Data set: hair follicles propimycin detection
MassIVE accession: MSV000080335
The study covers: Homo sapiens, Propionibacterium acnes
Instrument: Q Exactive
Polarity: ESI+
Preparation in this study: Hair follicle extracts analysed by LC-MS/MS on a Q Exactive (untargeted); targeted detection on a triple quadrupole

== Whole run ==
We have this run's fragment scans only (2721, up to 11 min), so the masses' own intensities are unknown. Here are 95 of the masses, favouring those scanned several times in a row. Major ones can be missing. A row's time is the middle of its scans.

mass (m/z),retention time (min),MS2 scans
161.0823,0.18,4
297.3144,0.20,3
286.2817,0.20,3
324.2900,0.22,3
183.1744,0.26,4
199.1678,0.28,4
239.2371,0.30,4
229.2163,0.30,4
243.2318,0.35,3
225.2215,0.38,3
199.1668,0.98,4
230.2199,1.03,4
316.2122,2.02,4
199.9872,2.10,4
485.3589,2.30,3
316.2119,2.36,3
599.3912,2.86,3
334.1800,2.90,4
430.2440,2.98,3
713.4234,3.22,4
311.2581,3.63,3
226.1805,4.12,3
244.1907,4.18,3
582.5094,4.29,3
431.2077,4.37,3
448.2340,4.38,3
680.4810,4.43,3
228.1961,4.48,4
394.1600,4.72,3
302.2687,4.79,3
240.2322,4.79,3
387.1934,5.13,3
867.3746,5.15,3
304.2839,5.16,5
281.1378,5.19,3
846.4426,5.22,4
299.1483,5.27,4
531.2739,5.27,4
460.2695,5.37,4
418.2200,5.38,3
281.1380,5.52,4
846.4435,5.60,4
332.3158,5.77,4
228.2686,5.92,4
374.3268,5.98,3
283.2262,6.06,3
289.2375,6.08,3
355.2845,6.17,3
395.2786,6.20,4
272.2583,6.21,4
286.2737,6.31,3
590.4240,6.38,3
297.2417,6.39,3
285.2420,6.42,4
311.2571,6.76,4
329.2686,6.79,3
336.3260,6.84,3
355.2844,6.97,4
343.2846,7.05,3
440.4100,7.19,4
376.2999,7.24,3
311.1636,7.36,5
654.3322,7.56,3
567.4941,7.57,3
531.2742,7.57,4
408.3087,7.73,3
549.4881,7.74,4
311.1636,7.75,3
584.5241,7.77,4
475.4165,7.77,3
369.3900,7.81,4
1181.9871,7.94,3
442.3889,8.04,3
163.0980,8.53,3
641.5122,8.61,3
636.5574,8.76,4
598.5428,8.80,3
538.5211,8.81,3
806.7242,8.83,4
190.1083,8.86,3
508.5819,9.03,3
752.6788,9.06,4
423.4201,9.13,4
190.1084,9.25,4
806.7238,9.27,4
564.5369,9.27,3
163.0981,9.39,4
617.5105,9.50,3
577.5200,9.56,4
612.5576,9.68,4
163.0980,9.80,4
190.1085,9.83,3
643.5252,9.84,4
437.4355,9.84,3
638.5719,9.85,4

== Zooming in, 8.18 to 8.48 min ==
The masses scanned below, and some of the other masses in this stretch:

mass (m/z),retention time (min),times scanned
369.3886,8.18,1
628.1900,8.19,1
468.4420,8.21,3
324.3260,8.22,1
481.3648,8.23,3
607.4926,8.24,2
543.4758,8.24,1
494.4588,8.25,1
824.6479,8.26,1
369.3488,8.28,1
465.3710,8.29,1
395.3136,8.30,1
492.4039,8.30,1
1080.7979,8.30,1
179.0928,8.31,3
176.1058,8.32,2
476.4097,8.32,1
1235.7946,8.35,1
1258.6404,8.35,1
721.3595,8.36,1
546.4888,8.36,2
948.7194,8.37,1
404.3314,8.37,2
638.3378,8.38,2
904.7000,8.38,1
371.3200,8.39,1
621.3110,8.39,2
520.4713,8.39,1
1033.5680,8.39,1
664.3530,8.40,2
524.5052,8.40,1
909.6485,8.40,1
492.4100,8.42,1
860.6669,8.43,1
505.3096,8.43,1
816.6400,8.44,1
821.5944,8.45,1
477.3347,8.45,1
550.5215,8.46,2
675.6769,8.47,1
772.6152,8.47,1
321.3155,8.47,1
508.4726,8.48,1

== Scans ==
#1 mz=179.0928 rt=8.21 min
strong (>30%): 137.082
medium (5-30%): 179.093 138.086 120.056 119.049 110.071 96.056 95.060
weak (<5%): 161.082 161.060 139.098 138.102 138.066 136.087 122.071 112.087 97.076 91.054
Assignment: Neutral losses: C2H2O to 137.082. Fragment formulas: 137.082 C6H9N4+, 120.056 C6H6N3+, 110.071 C5H8N3+, 96.056 C4H6N3+, 95.060 C5H7N2+. Likely formula C8H10N4O ([M+H]+, ion C8H11N4O+).

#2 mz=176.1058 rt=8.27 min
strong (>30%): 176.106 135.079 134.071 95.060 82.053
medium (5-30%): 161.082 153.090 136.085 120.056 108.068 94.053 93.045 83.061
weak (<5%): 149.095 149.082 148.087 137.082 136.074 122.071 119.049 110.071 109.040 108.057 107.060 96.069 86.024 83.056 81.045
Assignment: Fragments with one fitting formula: 134.071 C7H8N3+, 120.056 C6H6N3+. No formula scored well. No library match.

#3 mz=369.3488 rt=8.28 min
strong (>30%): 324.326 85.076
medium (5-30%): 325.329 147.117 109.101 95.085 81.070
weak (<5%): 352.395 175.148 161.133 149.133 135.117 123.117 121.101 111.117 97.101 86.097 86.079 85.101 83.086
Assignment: Fragments with one fitting formula: 147.117 C11H15+, 109.101 C8H13+, 95.085 C7H11+, 85.076 C4H9N2+, 81.070 C6H9+. Formula candidates: C22H45N2O2+, score 0.16. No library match.

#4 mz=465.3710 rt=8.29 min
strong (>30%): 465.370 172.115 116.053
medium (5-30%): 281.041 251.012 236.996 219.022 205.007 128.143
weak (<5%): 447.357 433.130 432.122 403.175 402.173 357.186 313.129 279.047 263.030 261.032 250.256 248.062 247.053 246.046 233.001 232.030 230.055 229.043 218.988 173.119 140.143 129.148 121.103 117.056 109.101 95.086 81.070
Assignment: Fragments with one fitting formula: 140.143 C9H18N+, 128.143 C8H18N+, 109.101 C8H13+, 81.070 C6H9+. No formula scored well. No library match.

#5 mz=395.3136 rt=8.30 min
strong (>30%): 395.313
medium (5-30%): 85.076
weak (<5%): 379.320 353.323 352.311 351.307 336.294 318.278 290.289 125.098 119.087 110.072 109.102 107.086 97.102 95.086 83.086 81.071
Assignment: Fragments with one fitting formula: 107.086 C8H11+, 95.086 C7H11+, 85.076 C4H9N2+, 81.071 C6H9+. No formula scored well. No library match.

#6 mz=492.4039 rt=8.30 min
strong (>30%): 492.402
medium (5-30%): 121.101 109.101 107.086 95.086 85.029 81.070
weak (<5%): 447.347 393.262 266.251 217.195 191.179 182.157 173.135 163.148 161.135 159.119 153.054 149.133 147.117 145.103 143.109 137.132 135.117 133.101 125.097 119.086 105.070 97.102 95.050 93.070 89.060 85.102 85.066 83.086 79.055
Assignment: Neutral losses: C2H7N to 447.347. Fragment formulas: 447.347 C28H47O4+, 109.101 C8H13+, 107.086 C8H11+, 95.086 C7H11+, 85.029 C4H5O2+, 81.070 C6H9+. Likely formula C30H50O4 ([M+NH4]+, ion C30H54NO4+). Likely class: Prenol lipids.
Candidates for C30H50O4 [M+NH4]+, with the chance of each: eichlerianic acid, C=C(C)C1CCC2(C)C(CCC3C(C4(C)CCC(C(C)(C)O)O4)CCC32C)C1(C)CCC(=O)O: 34%; CC(C)=CCCC(C)=CCCC(C)=CCCC=C(C)CC=CC1(C)CCC(C(C)(C)OO)OO1: 5%; C=C(C)C(=O)CCC(C)(O)C1CCC2(C)C1C(O)CC1C3(C)CCC(O)C(C)(C)C3CCC12C: 5%; not listed: 56%

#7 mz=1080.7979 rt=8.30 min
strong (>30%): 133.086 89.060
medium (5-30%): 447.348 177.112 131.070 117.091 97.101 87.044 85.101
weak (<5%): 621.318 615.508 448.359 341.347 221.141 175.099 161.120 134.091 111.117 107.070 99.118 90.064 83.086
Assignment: Fragments: 177.112 C8H17O4+, 133.086 C6H13O3+, 117.091 C6H13O2+, 89.060 C4H9O2+, 87.044 C4H7O2+, 85.101 C6H13+. Likely formula C54H110O19 ([M+NH4]+, ion C54H114NO19+). Likely class: Organooxygen compounds.
Candidates for C54H110O19 [M+NH4]+, with the chance of each: CCCCCCCCCCCCCCCCCCOCCOCCOCCOCCOCCOCCOCCOCCOCCOCCOCCOCCOCCOCCOCCOCCOCCOCCO: 48%; not listed: 52%

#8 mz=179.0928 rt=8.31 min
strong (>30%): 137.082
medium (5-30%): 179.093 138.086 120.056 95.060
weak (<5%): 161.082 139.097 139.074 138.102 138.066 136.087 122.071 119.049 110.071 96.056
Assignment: Neutral losses: C2H2O to 137.082. Peaks explained: 137.082 C6H9N4+, 95.060 C5H7N2+. Likely formula C8H10N4O ([M+H]+, ion C8H11N4O+).

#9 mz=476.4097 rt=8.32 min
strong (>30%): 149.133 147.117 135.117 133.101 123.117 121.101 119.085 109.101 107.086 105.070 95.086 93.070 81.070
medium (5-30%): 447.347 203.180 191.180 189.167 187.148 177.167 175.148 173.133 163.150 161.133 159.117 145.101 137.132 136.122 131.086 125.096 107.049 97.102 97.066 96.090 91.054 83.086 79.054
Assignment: Assigned product ions: 119.085 C9H11+, 109.101 C8H13+, 107.086 C8H11+, 95.086 C7H11+, 93.070 C7H9+, 81.070 C6H9+. Likely formula C30H50O3 ([M+NH4]+, ion C30H54NO3+).

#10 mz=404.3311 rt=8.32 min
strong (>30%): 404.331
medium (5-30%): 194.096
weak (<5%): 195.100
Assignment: Best ion formula, uncertain: C29H42N+.

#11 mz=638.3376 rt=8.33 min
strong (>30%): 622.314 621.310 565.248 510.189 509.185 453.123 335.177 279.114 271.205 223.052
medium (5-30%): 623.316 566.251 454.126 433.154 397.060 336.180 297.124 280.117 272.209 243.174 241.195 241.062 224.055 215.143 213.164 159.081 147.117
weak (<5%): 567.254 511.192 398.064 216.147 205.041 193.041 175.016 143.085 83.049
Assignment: Neutral losses: NH3 to 621.310. Assigned ions: 621.310 C33H51O7P2+, 565.248 C29H43O7P2+, 509.185 C25H35O7P2+, 223.052 C11H12O3P+. Tentatively CC(C)(C)c1ccc(OP2OCC3(CO2)COP(=O)(Oc2ccc(C(C)(C)C)cc2C(C)(C)C)OC3)c(C(C)(C)C)c1 (C33H50O7P2, [M+NH4]+).
Candidates for C33H50O7P2 [M+NH4]+, with the chance of each: CC(C)(C)c1ccc(OP2OCC3(CO2)COP(=O)(Oc2ccc(C(C)(C)C)cc2C(C)(C)C)OC3)c(C(C)(C)C)c1: 55%; not listed: 45%

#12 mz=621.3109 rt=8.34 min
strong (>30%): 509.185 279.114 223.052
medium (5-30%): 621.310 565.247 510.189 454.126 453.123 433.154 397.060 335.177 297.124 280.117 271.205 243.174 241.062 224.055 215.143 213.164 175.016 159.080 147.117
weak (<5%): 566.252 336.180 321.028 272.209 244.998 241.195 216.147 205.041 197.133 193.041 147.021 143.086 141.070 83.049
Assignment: Elutes with scan 11, and together they fit one molecule, C33H50O7P2, as [M+NH4]+ there and [M+H]+ here. The ion is then C33H51O7P2+.

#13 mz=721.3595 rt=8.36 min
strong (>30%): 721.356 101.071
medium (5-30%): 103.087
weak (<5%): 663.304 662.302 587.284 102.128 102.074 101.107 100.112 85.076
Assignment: Fragments with one fitting formula: 103.087 C4H11N2O+, 101.107 C5H13N2+, 101.071 C4H9N2O+, 85.076 C4H9N2+. No formula scored well. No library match.

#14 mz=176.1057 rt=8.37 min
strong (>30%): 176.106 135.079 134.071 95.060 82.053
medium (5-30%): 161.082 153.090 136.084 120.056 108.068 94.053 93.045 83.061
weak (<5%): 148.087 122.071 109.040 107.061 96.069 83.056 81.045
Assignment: Fragments with one fitting formula: 134.071 C7H8N3+. No formula scored well. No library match.

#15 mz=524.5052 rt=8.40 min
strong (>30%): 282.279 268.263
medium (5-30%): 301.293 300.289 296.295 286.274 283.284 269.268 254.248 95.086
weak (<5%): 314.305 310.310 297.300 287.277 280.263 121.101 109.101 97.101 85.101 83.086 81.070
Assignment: Peaks explained: 300.289 C18H38NO2+, 296.295 C19H38NO+, 286.274 C17H36NO2+, 282.279 C18H36NO+, 268.263 C17H34NO+, 95.086 C7H11+. Composition C33H66NO3+; not identified further.

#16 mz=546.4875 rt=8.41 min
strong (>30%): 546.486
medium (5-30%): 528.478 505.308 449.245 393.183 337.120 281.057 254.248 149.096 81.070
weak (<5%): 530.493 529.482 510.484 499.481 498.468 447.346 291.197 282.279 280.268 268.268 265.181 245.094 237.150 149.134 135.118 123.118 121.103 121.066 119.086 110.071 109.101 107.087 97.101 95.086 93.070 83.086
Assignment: Neutral losses: H2O to 528.478. Best ion formula, uncertain: C35H64NO3+. This scan alone may not settle the call.

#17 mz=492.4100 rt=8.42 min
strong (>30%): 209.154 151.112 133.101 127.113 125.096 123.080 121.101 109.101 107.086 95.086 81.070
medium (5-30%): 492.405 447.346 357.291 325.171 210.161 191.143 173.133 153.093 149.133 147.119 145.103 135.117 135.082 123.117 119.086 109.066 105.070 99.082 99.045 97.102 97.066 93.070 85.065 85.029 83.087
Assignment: Fragments with one fitting formula: 151.112 C10H15O+, 109.101 C8H13+, 107.086 C8H11+, 95.086 C7H11+, 81.070 C6H9+. No formula scored well. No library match.

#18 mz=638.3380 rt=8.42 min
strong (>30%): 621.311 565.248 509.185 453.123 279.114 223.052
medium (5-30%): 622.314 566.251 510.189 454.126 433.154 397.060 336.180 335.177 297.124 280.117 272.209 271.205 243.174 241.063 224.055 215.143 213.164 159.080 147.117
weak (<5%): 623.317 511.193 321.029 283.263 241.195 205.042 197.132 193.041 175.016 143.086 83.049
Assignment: Neutral losses: NH3 to 621.311. Fragments: 621.311 C33H51O7P2+, 509.185 C25H35O7P2+, 223.052 C11H12O3P+. Tentatively CC(C)(C)c1ccc(OP2OCC3(CO2)COP(=O)(Oc2ccc(C(C)(C)C)cc2C(C)(C)C)OC3)c(C(C)(C)C)c1 (C33H50O7P2, [M+NH4]+).
Candidates for C33H50O7P2 [M+NH4]+, with the chance of each: CC(C)(C)c1ccc(OP2OCC3(CO2)COP(=O)(Oc2ccc(C(C)(C)C)cc2C(C)(C)C)OC3)c(C(C)(C)C)c1: 55%; not listed: 45%

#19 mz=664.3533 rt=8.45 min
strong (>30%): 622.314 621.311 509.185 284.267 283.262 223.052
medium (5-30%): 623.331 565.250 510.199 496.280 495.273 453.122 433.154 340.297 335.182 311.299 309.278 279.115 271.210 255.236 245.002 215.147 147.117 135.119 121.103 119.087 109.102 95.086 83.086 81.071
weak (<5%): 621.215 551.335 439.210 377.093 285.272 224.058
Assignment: Fragments with one fitting formula: 147.117 C11H15+, 83.086 C6H11+, 81.071 C6H9+. No formula scored well. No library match.

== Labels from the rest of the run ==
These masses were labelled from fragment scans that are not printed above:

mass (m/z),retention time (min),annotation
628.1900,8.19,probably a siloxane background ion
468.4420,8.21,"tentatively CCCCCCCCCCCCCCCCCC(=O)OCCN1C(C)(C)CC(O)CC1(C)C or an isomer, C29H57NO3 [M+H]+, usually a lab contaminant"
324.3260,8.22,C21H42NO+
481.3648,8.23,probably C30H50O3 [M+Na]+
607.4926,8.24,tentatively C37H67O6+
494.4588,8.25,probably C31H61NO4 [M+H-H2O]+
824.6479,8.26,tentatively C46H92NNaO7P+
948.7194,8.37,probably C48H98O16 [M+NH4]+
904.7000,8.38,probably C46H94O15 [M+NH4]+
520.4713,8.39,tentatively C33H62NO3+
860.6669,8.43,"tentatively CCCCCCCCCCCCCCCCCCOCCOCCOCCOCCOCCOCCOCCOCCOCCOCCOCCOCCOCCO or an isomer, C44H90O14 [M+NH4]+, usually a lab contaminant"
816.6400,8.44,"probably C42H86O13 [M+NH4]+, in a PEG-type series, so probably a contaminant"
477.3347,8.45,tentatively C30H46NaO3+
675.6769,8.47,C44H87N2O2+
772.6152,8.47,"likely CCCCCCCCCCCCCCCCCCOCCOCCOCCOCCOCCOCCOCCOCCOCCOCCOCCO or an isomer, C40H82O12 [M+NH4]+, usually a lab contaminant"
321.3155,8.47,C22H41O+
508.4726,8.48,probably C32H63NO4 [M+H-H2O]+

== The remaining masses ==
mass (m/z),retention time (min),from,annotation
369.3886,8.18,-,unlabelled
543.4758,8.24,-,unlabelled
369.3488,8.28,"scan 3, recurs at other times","unlabelled (perhaps background, or a peak's tail)"
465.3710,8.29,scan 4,unlabelled
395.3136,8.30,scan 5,unlabelled
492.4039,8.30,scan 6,probably C30H50O4 [M+NH4]+
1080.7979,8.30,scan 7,probably C54H110O19 [M+NH4]+
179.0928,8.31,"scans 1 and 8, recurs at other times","probably C8H10N4O [M+H]+ (perhaps background, or a peak's tail)"
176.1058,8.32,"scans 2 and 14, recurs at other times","unlabelled (perhaps background, or a peak's tail)"
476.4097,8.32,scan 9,probably C30H50O3 [M+NH4]+
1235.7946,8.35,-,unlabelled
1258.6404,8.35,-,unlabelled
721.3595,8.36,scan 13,unlabelled
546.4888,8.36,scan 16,tentatively C35H64NO3+
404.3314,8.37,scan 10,tentatively C29H42N+
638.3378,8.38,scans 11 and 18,"tentatively CC(C)(C)c1ccc(OP2OCC3(CO2)COP(=O)(Oc2ccc(C(C)(C)C)cc2C(C)(C)C)OC3)c(C(C)(C)C)c1, C33H50O7P2 [M+NH4]+, usually a lab contaminant"
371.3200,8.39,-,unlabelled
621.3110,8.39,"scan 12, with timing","probably [M+H]+ of the molecule that gives 638.3378 (C33H50O7P2), usually a lab contaminant"
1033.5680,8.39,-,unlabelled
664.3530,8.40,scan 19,unlabelled
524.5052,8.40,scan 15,C33H66NO3+
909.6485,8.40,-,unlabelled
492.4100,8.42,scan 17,unlabelled
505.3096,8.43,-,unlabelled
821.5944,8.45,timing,"probably [M+Na]+ of the molecule that gives 816.6400 (C42H86O13), in a PEG-type series, so probably a contaminant"
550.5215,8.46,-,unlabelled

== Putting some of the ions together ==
- At 8.38 min, 2 masses probably come from one molecule, tentatively CC(C)(C)c1ccc(OP2OCC3(CO2)COP(=O)(Oc2ccc(C(C)(C)C)cc2C(C)(C)C)OC3)c(C(C)(C)C)c1 (C33H50O7P2), usually a lab contaminant: 638.3378 [M+NH4]+ and 621.3110 [M+H]+.
- At 8.44 min, 2 masses probably come from one molecule, C42H86O13, in a PEG-type series, so probably a contaminant: 816.6400 [M+NH4]+ and 821.5944 [M+Na]+.